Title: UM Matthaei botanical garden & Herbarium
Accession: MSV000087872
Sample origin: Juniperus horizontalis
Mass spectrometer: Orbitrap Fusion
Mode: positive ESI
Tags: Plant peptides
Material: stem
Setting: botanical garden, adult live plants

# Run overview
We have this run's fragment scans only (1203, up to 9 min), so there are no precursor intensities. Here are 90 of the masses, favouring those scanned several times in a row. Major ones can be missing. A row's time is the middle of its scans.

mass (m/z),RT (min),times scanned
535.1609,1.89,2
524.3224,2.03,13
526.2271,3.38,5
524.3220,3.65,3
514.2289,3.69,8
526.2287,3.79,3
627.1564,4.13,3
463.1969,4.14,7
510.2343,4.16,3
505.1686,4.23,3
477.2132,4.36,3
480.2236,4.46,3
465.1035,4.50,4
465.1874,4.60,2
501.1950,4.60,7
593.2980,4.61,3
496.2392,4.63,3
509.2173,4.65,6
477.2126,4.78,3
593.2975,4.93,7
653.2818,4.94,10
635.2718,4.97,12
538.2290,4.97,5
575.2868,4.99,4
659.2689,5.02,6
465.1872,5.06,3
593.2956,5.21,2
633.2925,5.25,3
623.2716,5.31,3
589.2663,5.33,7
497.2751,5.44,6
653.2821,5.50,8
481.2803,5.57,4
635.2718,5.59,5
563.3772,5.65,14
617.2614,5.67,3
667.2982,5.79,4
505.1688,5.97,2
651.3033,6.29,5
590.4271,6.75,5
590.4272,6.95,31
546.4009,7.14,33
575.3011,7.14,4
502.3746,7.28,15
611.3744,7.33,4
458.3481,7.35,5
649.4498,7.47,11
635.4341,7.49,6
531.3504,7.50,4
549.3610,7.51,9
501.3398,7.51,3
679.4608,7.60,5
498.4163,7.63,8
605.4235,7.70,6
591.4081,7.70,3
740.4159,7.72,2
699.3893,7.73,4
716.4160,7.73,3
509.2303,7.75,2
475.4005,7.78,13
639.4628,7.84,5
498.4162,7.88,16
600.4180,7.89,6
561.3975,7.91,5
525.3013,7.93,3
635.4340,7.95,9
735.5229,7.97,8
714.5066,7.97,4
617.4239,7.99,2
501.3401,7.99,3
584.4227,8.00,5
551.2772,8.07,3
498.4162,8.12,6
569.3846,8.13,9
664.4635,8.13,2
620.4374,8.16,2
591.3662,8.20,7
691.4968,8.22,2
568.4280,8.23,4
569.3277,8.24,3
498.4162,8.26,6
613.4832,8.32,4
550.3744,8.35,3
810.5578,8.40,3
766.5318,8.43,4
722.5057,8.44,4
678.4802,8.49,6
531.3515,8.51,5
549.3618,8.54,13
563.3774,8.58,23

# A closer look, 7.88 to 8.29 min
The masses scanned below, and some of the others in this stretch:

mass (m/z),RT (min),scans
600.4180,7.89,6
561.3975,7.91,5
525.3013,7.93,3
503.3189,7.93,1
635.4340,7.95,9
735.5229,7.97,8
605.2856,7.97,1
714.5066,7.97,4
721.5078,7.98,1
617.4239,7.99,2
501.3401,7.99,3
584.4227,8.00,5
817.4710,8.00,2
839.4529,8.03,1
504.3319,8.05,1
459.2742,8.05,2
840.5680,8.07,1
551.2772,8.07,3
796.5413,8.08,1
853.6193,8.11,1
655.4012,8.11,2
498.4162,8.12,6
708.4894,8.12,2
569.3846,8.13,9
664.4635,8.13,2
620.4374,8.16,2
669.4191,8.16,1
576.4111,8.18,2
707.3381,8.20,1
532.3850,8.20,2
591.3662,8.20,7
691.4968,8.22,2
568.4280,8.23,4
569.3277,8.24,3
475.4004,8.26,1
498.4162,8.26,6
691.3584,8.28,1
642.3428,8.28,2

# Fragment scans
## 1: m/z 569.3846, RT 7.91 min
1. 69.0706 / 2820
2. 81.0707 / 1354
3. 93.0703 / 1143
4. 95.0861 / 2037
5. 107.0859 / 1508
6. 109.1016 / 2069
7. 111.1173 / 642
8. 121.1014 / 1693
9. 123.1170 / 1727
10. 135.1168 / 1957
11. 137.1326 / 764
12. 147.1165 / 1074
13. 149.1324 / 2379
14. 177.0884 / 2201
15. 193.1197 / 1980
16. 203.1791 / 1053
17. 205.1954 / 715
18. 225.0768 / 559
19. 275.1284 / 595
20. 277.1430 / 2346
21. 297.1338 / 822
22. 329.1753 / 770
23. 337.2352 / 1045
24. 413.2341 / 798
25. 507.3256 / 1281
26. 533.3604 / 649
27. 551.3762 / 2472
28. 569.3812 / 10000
Ion C35H53O6+, likely [M+H]+ of C35H52O6; structure open. Likely class: Prenol lipids.
Peak formulas, by exact mass: 69.0706: C5H9+; 81.0707: C6H9+; 93.0703: C7H9+; 95.0861: C7H11+; 107.0859: C8H11+; 109.1016: C8H13+; 111.1173: C8H15+; 121.1014: C9H13+; 123.1170: C9H15+; 135.1168: C10H15+; 137.1326: C10H17+; 147.1165: C11H15+; 149.1324: C11H17+; 203.1791: C15H23+; 205.1954: C15H25+; 225.0768: C11H13O5+; 275.1284: C16H19O4+; 277.1430: C16H21O4+; 297.1338: C15H21O6+; 329.1753: C20H25O4+; 413.2341: C25H33O5+; 533.3604: C35H49O4+ (loss of 2 H2O); 551.3762: C35H51O5+ (loss of H2O); 569.3812: C35H53O6+ (precursor)

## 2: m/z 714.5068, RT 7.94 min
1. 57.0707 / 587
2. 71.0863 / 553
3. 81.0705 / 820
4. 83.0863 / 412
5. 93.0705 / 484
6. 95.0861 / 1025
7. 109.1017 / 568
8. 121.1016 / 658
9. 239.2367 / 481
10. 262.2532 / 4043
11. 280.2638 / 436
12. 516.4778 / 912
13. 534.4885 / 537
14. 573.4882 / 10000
Lipid: PE 34:3 (C39H72NO8P, [M+H]+).
Peak formulas, by exact mass: 57.0707: C4H9+; 71.0863: C5H11+; 81.0705: C6H9+; 83.0863: C6H11+; 93.0705: C7H9+; 95.0861: C7H11+; 109.1017: C8H13+; 121.1016: C9H13+; 239.2367: C16H31O+; 262.2532: C18H32N+; 280.2638: C18H34NO+; 516.4778: C34H62NO2+; 534.4885: C34H64NO3+; 573.4882: C37H65O4+

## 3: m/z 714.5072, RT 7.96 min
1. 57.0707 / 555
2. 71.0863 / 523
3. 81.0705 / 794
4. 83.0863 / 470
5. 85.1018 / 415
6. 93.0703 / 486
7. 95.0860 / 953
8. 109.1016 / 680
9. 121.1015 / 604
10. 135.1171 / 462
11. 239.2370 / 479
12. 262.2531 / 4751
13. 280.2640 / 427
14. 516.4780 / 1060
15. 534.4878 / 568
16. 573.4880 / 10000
PE 34:3, C39H72NO8P, [M+H]+; phosphatidylethanolamine by its class-specific fragments. Only the total of carbons and double bonds is known.
Peak formulas, by exact mass: 57.0707: C4H9+; 71.0863: C5H11+; 81.0705: C6H9+; 83.0863: C6H11+; 85.1018: C6H13+; 93.0703: C7H9+; 95.0860: C7H11+; 109.1016: C8H13+; 121.1015: C9H13+; 135.1171: C10H15+; 239.2370: C16H31O+; 262.2531: C18H32N+; 280.2640: C18H34NO+; 516.4780: C34H62NO2+; 534.4878: C34H64NO3+; 573.4880: C37H65O4+

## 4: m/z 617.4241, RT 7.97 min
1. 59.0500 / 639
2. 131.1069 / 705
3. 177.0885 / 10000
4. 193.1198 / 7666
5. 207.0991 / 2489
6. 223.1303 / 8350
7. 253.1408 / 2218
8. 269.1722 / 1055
Low-mass fragments fit 131.1069 C7H15O2+, 59.0500 C3H7O+.

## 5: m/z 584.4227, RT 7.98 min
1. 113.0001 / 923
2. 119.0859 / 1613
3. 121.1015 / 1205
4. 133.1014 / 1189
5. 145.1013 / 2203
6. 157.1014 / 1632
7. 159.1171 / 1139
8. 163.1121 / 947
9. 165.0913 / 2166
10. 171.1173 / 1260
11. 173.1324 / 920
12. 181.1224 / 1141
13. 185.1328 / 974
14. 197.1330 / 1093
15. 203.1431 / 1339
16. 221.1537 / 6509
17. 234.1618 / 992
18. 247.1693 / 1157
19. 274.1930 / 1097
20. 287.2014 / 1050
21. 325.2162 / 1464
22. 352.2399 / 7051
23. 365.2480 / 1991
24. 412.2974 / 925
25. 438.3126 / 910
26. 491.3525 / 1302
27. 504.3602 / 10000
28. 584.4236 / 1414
Formula candidates: C36H59NO3P+, score 0.11. Low-mass fragments fit 173.1324 C13H17+, 171.1173 C13H15+, 163.1121 C11H15O+, 159.1171 C12H15+, 157.1014 C12H13+, 145.1013 C11H13+, 133.1014 C10H13+, 121.1015 C9H13+, 119.0859 C9H11+.

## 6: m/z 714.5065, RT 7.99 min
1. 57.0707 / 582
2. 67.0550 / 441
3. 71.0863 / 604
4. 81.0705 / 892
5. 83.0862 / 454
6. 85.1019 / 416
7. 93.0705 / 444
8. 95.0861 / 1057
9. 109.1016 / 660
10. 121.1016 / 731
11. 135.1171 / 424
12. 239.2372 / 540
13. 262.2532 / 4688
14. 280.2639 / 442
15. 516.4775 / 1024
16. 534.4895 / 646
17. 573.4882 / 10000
phosphatidylethanolamine; PE 34:3; C39H72NO8P; [M+H]+. Only the total of carbons and double bonds is known.
Peak formulas, by exact mass: 57.0707: C4H9+; 67.0550: C5H7+; 71.0863: C5H11+; 81.0705: C6H9+; 83.0862: C6H11+; 85.1019: C6H13+; 93.0705: C7H9+; 95.0861: C7H11+; 109.1016: C8H13+; 121.1016: C9H13+; 135.1171: C10H15+; 239.2372: C16H31O+; 262.2532: C18H32N+; 280.2639: C18H34NO+; 516.4775: C34H62NO2+; 534.4895: C34H64NO3+; 573.4882: C37H65O4+

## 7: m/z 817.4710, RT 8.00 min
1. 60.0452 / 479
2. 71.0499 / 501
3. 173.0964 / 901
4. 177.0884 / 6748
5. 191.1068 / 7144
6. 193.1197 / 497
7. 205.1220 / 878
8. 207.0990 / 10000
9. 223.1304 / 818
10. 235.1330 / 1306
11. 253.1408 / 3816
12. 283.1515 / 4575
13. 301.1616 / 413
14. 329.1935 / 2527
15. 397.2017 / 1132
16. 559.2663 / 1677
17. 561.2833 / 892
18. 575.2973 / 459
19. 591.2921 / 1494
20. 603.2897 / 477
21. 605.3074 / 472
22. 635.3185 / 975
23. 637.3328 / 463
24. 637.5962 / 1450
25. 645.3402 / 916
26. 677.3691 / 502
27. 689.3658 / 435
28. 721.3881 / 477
Composition C40H74KO14+; not identified further. Another ion of the same compound would help confirm this. Some main peaks are unassigned, so the spectrum may be mixed.

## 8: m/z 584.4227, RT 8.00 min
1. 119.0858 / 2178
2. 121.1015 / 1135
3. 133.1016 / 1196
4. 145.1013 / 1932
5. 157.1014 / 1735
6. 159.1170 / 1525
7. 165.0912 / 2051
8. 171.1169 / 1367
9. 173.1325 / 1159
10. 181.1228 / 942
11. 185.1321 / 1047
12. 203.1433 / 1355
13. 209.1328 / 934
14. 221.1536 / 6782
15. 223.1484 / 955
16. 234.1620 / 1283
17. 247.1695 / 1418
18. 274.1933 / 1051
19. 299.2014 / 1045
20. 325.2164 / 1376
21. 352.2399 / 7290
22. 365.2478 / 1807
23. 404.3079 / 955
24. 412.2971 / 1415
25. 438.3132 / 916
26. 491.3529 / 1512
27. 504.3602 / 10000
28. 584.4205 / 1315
Formula candidates: C36H59NO3P+, score 0.11. Low-mass fragments fit 173.1325 C13H17+, 171.1169 C13H15+, 159.1170 C12H15+, 157.1014 C12H13+, 145.1013 C11H13+, 133.1016 C10H13+, 121.1015 C9H13+, 119.0858 C9H11+.

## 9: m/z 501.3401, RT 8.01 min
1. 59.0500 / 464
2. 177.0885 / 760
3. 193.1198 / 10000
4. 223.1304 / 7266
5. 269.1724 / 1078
Formula candidates: C25H50NaO8+, score 0.46.

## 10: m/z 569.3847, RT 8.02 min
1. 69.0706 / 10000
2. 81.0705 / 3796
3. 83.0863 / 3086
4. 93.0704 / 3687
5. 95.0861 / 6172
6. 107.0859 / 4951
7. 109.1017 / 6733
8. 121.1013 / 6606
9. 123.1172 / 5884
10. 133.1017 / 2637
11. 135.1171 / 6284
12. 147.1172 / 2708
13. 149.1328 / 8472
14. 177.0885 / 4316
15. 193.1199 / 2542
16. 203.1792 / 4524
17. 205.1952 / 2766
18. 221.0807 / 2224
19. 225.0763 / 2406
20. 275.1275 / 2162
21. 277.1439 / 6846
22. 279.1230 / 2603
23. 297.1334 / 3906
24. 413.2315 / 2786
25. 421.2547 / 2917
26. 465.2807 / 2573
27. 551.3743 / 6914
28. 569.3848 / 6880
Ion C35H53O6+, likely [M+H]+ of C35H52O6; structure open. Likely class: Prenol lipids.
Peak formulas, by exact mass: 69.0706: C5H9+; 81.0705: C6H9+; 83.0863: C6H11+; 93.0704: C7H9+; 95.0861: C7H11+; 107.0859: C8H11+; 109.1017: C8H13+; 121.1013: C9H13+; 123.1172: C9H15+; 133.1017: C10H13+; 135.1171: C10H15+; 147.1172: C11H15+; 149.1328: C11H17+; 203.1792: C15H23+; 205.1952: C15H25+; 221.0807: C12H13O4+; 225.0763: C11H13O5+; 275.1275: C16H19O4+; 277.1439: C16H21O4+; 279.1230: C15H19O5+; 297.1334: C15H21O6+; 413.2315: C25H33O5+; 551.3743: C35H51O5+ (loss of H2O); 569.3848: C35H53O6+ (precursor)

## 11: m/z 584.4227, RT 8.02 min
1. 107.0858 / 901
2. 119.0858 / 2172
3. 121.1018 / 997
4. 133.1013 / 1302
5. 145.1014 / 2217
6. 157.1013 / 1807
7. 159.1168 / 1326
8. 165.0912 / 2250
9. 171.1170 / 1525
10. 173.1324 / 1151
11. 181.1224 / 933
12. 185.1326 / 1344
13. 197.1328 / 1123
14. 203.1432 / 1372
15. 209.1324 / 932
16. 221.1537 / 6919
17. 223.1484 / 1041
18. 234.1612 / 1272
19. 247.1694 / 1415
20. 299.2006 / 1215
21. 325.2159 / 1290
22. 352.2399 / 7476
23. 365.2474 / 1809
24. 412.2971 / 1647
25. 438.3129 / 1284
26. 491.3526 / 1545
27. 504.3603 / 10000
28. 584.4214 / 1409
Formula candidates: C36H59NO3P+, score 0.10. Low-mass fragments fit 173.1324 C13H17+, 171.1170 C13H15+, 159.1168 C12H15+, 157.1013 C12H13+, 145.1014 C11H13+, 133.1013 C10H13+, 121.1018 C9H13+, 119.0858 C9H11+, 107.0858 C8H11+.

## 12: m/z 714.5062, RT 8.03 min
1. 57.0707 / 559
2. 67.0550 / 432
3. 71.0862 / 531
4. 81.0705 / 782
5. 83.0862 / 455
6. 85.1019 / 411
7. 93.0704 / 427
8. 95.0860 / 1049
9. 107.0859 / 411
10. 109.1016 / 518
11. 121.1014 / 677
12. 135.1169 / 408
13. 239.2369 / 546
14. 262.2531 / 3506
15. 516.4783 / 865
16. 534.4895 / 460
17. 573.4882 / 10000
[M+H]+ of PE 34:3, C39H72NO8P (rule-based lipid annotation).
Peak formulas, by exact mass: 57.0707: C4H9+; 67.0550: C5H7+; 71.0862: C5H11+; 81.0705: C6H9+; 83.0862: C6H11+; 85.1019: C6H13+; 93.0704: C7H9+; 95.0860: C7H11+; 107.0859: C8H11+; 109.1016: C8H13+; 121.1014: C9H13+; 135.1169: C10H15+; 239.2369: C16H31O+; 262.2531: C18H32N+; 516.4783: C34H62NO2+; 534.4895: C34H64NO3+; 573.4882: C37H65O4+

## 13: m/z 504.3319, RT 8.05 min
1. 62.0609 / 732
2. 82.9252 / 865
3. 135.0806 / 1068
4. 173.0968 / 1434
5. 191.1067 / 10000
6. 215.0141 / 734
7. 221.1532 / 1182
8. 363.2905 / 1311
Ion C29H46NO6+, likely [M+NH4]+ of C29H42O6; structure open. Likely class: Benzene and substituted derivatives.
Peak formulas, by exact mass: 135.0806: C9H11O+; 173.0968: C12H13O+; 191.1067: C12H15O2+; 221.1532: C14H21O2+; 363.2905: C23H39O3+

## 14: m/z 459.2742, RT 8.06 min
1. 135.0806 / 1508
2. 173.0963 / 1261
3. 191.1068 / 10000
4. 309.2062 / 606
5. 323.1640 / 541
Likely CCCCOCCOCC(O)COc1ccc(C(C)(C)c2ccc(OCC3CO3)cc2)cc1 (C27H38O6, [M+H]+). Likely class: Benzene and substituted derivatives.
Peak formulas, by exact mass: 135.0806: C9H11O+; 173.0963: C12H13O+; 191.1068: C12H15O2+ from *C(C)(C)c1ccc(OCC2CO2)cc1; 309.2062: C18H29O4+ from *C(C)(C)c1ccc(OCC(O)COCCOCCCC)cc1
Structure candidates for C27H38O6 [M+H]+, most likely first: CCCCOCCOCC(O)COc1ccc(C(C)(C)c2ccc(OCC3CO3)cc2)cc1, p=70%; something else, p=30%

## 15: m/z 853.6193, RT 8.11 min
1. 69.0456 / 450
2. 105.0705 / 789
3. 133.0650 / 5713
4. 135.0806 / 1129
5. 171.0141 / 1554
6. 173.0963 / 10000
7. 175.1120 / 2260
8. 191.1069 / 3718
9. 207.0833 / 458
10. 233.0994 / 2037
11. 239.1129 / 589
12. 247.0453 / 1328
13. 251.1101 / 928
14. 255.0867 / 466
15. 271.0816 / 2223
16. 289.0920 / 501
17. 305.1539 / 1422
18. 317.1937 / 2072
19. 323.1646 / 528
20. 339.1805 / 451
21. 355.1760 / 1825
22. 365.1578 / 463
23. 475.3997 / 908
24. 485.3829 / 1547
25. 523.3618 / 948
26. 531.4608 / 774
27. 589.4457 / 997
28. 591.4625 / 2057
Tentative composition C40H89N2O16+. Another ion of the same compound would help confirm this.
Peak formulas, by exact mass: 69.0456: C3H5N2+; 105.0705: C8H9+; 133.0650: C9H9O+; 135.0806: C9H11O+; 173.0963: C12H13O+; 175.1120: C12H15O+; 191.1069: C12H15O2+; 239.1129: C9H19O7+; 247.0453: C9H11O8+; 255.0867: C12H15O6+; 271.0816: C12H15O7+; 289.0920: C12H17O8+; 305.1539: C21H21O2+; 323.1646: C21H23O3+; 339.1805: C18H27O6+; 355.1760: C18H27O7+

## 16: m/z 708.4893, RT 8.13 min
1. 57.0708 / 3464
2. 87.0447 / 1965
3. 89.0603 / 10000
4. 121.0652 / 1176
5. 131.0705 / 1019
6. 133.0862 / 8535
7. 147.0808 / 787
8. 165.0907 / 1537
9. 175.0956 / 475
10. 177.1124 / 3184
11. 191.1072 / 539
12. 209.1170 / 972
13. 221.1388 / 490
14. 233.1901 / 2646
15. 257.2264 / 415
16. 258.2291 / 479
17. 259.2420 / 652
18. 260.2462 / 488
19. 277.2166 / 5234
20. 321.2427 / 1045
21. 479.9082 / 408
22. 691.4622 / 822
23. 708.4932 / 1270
[M+NH4]+ of C36H66O12; best candidate, uncertain: Octoxynol-11, CC(C)(C)CC(C)(C)c1ccc(OCCOCCOCCOCCOCCOCCOCCOCCOCCOCCOCCO)cc1. Likely class: Benzene and substituted derivatives.
Peak formulas, by exact mass: 57.0708: C4H9+; 87.0447: C4H7O2+; 89.0603: C4H9O2+; 121.0652: C8H9O+; 131.0705: C6H11O3+; 133.0862: C6H13O3+; 147.0808: C10H11O+; 165.0907: C10H13O2+; 177.1124: C8H17O4+; 191.1072: C12H15O2+; 209.1170: C12H17O3+; 221.1388: C10H21O5+; 233.1901: C16H25O+; 257.2264: C19H29+; 259.2420: C19H31+; 277.2166: C18H29O2+; 321.2427: C20H33O3+; 691.4622: C36H67O12+ (loss of NH3); 708.4932: C36H70NO12+ (precursor)
Structure candidates for C36H66O12 [M+NH4]+, most likely first: Octoxynol-11, CC(C)(C)CC(C)(C)c1ccc(OCCOCCOCCOCCOCCOCCOCCOCCOCCOCCOCCO)cc1, p=64%; CCCCCCCCc1ccc(OCCOCCOCCOCCOCCOCCOCCOCCOCCOCCOCCO)cc1, p=3%; something else, p=33%

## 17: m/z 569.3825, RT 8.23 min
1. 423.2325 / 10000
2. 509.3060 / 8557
Composition C35H53O6+; not identified further. A better scan would help confirm this.

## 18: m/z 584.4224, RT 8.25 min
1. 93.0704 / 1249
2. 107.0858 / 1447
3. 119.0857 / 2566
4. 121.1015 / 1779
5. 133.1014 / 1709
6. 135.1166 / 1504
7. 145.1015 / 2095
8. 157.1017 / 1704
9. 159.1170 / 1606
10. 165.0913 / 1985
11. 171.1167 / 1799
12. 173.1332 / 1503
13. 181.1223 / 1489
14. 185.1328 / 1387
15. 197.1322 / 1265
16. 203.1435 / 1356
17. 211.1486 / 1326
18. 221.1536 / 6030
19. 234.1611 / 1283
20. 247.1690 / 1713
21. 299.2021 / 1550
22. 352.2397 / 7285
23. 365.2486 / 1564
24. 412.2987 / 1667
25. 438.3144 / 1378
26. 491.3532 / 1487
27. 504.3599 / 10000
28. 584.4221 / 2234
Formula candidates: C36H59NO3P+, score 0.11. Low-mass fragments fit 173.1332 C13H17+, 171.1167 C13H15+, 159.1170 C12H15+, 157.1017 C12H13+, 145.1015 C11H13+, 135.1166 C10H15+, 133.1014 C10H13+, 121.1015 C9H13+, 119.0857 C9H11+, 107.0858 C8H11+, 93.0704 C7H9+.

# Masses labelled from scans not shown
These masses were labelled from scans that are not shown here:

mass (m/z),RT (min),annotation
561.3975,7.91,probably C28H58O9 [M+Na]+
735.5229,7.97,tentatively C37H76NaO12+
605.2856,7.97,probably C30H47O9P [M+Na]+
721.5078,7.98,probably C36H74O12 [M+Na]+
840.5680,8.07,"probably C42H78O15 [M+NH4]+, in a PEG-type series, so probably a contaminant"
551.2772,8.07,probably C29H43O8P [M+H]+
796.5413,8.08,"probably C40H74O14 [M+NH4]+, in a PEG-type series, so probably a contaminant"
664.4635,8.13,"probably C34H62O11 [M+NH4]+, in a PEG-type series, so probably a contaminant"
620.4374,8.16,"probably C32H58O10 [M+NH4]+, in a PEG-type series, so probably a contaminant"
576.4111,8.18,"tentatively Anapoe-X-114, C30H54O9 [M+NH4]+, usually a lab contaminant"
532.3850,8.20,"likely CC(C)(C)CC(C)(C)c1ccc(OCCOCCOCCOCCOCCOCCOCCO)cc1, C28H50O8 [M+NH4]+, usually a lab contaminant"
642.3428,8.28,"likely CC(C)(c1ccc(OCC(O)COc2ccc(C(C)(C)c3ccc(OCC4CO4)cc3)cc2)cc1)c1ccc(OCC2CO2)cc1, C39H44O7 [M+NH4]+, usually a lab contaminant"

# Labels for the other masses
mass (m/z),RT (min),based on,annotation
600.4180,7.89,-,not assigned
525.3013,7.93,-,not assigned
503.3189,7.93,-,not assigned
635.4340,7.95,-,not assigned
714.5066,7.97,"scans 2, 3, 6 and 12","PE 34:3, C39H72NO8P [M+H]+"
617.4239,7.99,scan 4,not assigned
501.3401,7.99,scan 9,not assigned
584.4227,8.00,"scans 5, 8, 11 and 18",not assigned
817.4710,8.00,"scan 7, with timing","probably [M+K]+ of the molecule that gives 796.5413 (C40H74O14), in a PEG-type series, so probably a contaminant"
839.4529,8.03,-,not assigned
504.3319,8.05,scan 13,probably C29H42O6 [M+NH4]+
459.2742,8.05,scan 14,"likely CCCCOCCOCC(O)COc1ccc(C(C)(C)c2ccc(OCC3CO3)cc2)cc1, C27H38O6 [M+H]+, usually a lab contaminant"
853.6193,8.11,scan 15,tentatively C40H89N2O16+
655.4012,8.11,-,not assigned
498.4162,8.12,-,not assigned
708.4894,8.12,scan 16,"tentatively Octoxynol-11, C36H66O12 [M+NH4]+, usually a lab contaminant"
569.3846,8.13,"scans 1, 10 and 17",probably C35H52O6 [M+H]+
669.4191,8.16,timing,"probably [M+Na]+ of the molecule that gives 664.4635 (C34H62O11), in a PEG-type series, so probably a contaminant"
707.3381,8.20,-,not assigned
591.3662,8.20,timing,probably [M+Na]+ of the molecule that gives 569.3846 (C35H52O6)
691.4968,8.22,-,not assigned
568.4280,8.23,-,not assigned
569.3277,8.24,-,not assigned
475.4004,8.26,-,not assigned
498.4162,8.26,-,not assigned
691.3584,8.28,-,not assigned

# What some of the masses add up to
- At 8.08 min, 2 masses probably come from one molecule, C40H74O14, in a PEG-type series, so probably a contaminant: 796.5413 [M+NH4]+ and 817.4710 [M+K]+.
- At 8.13 min, 2 masses probably come from one molecule, C35H52O6: 569.3846 [M+H]+ and 591.3662 [M+Na]+.
- At 8.13 min, 2 masses probably come from one molecule, C34H62O11, in a PEG-type series, so probably a contaminant: 664.4635 [M+NH4]+ and 669.4191 [M+Na]+.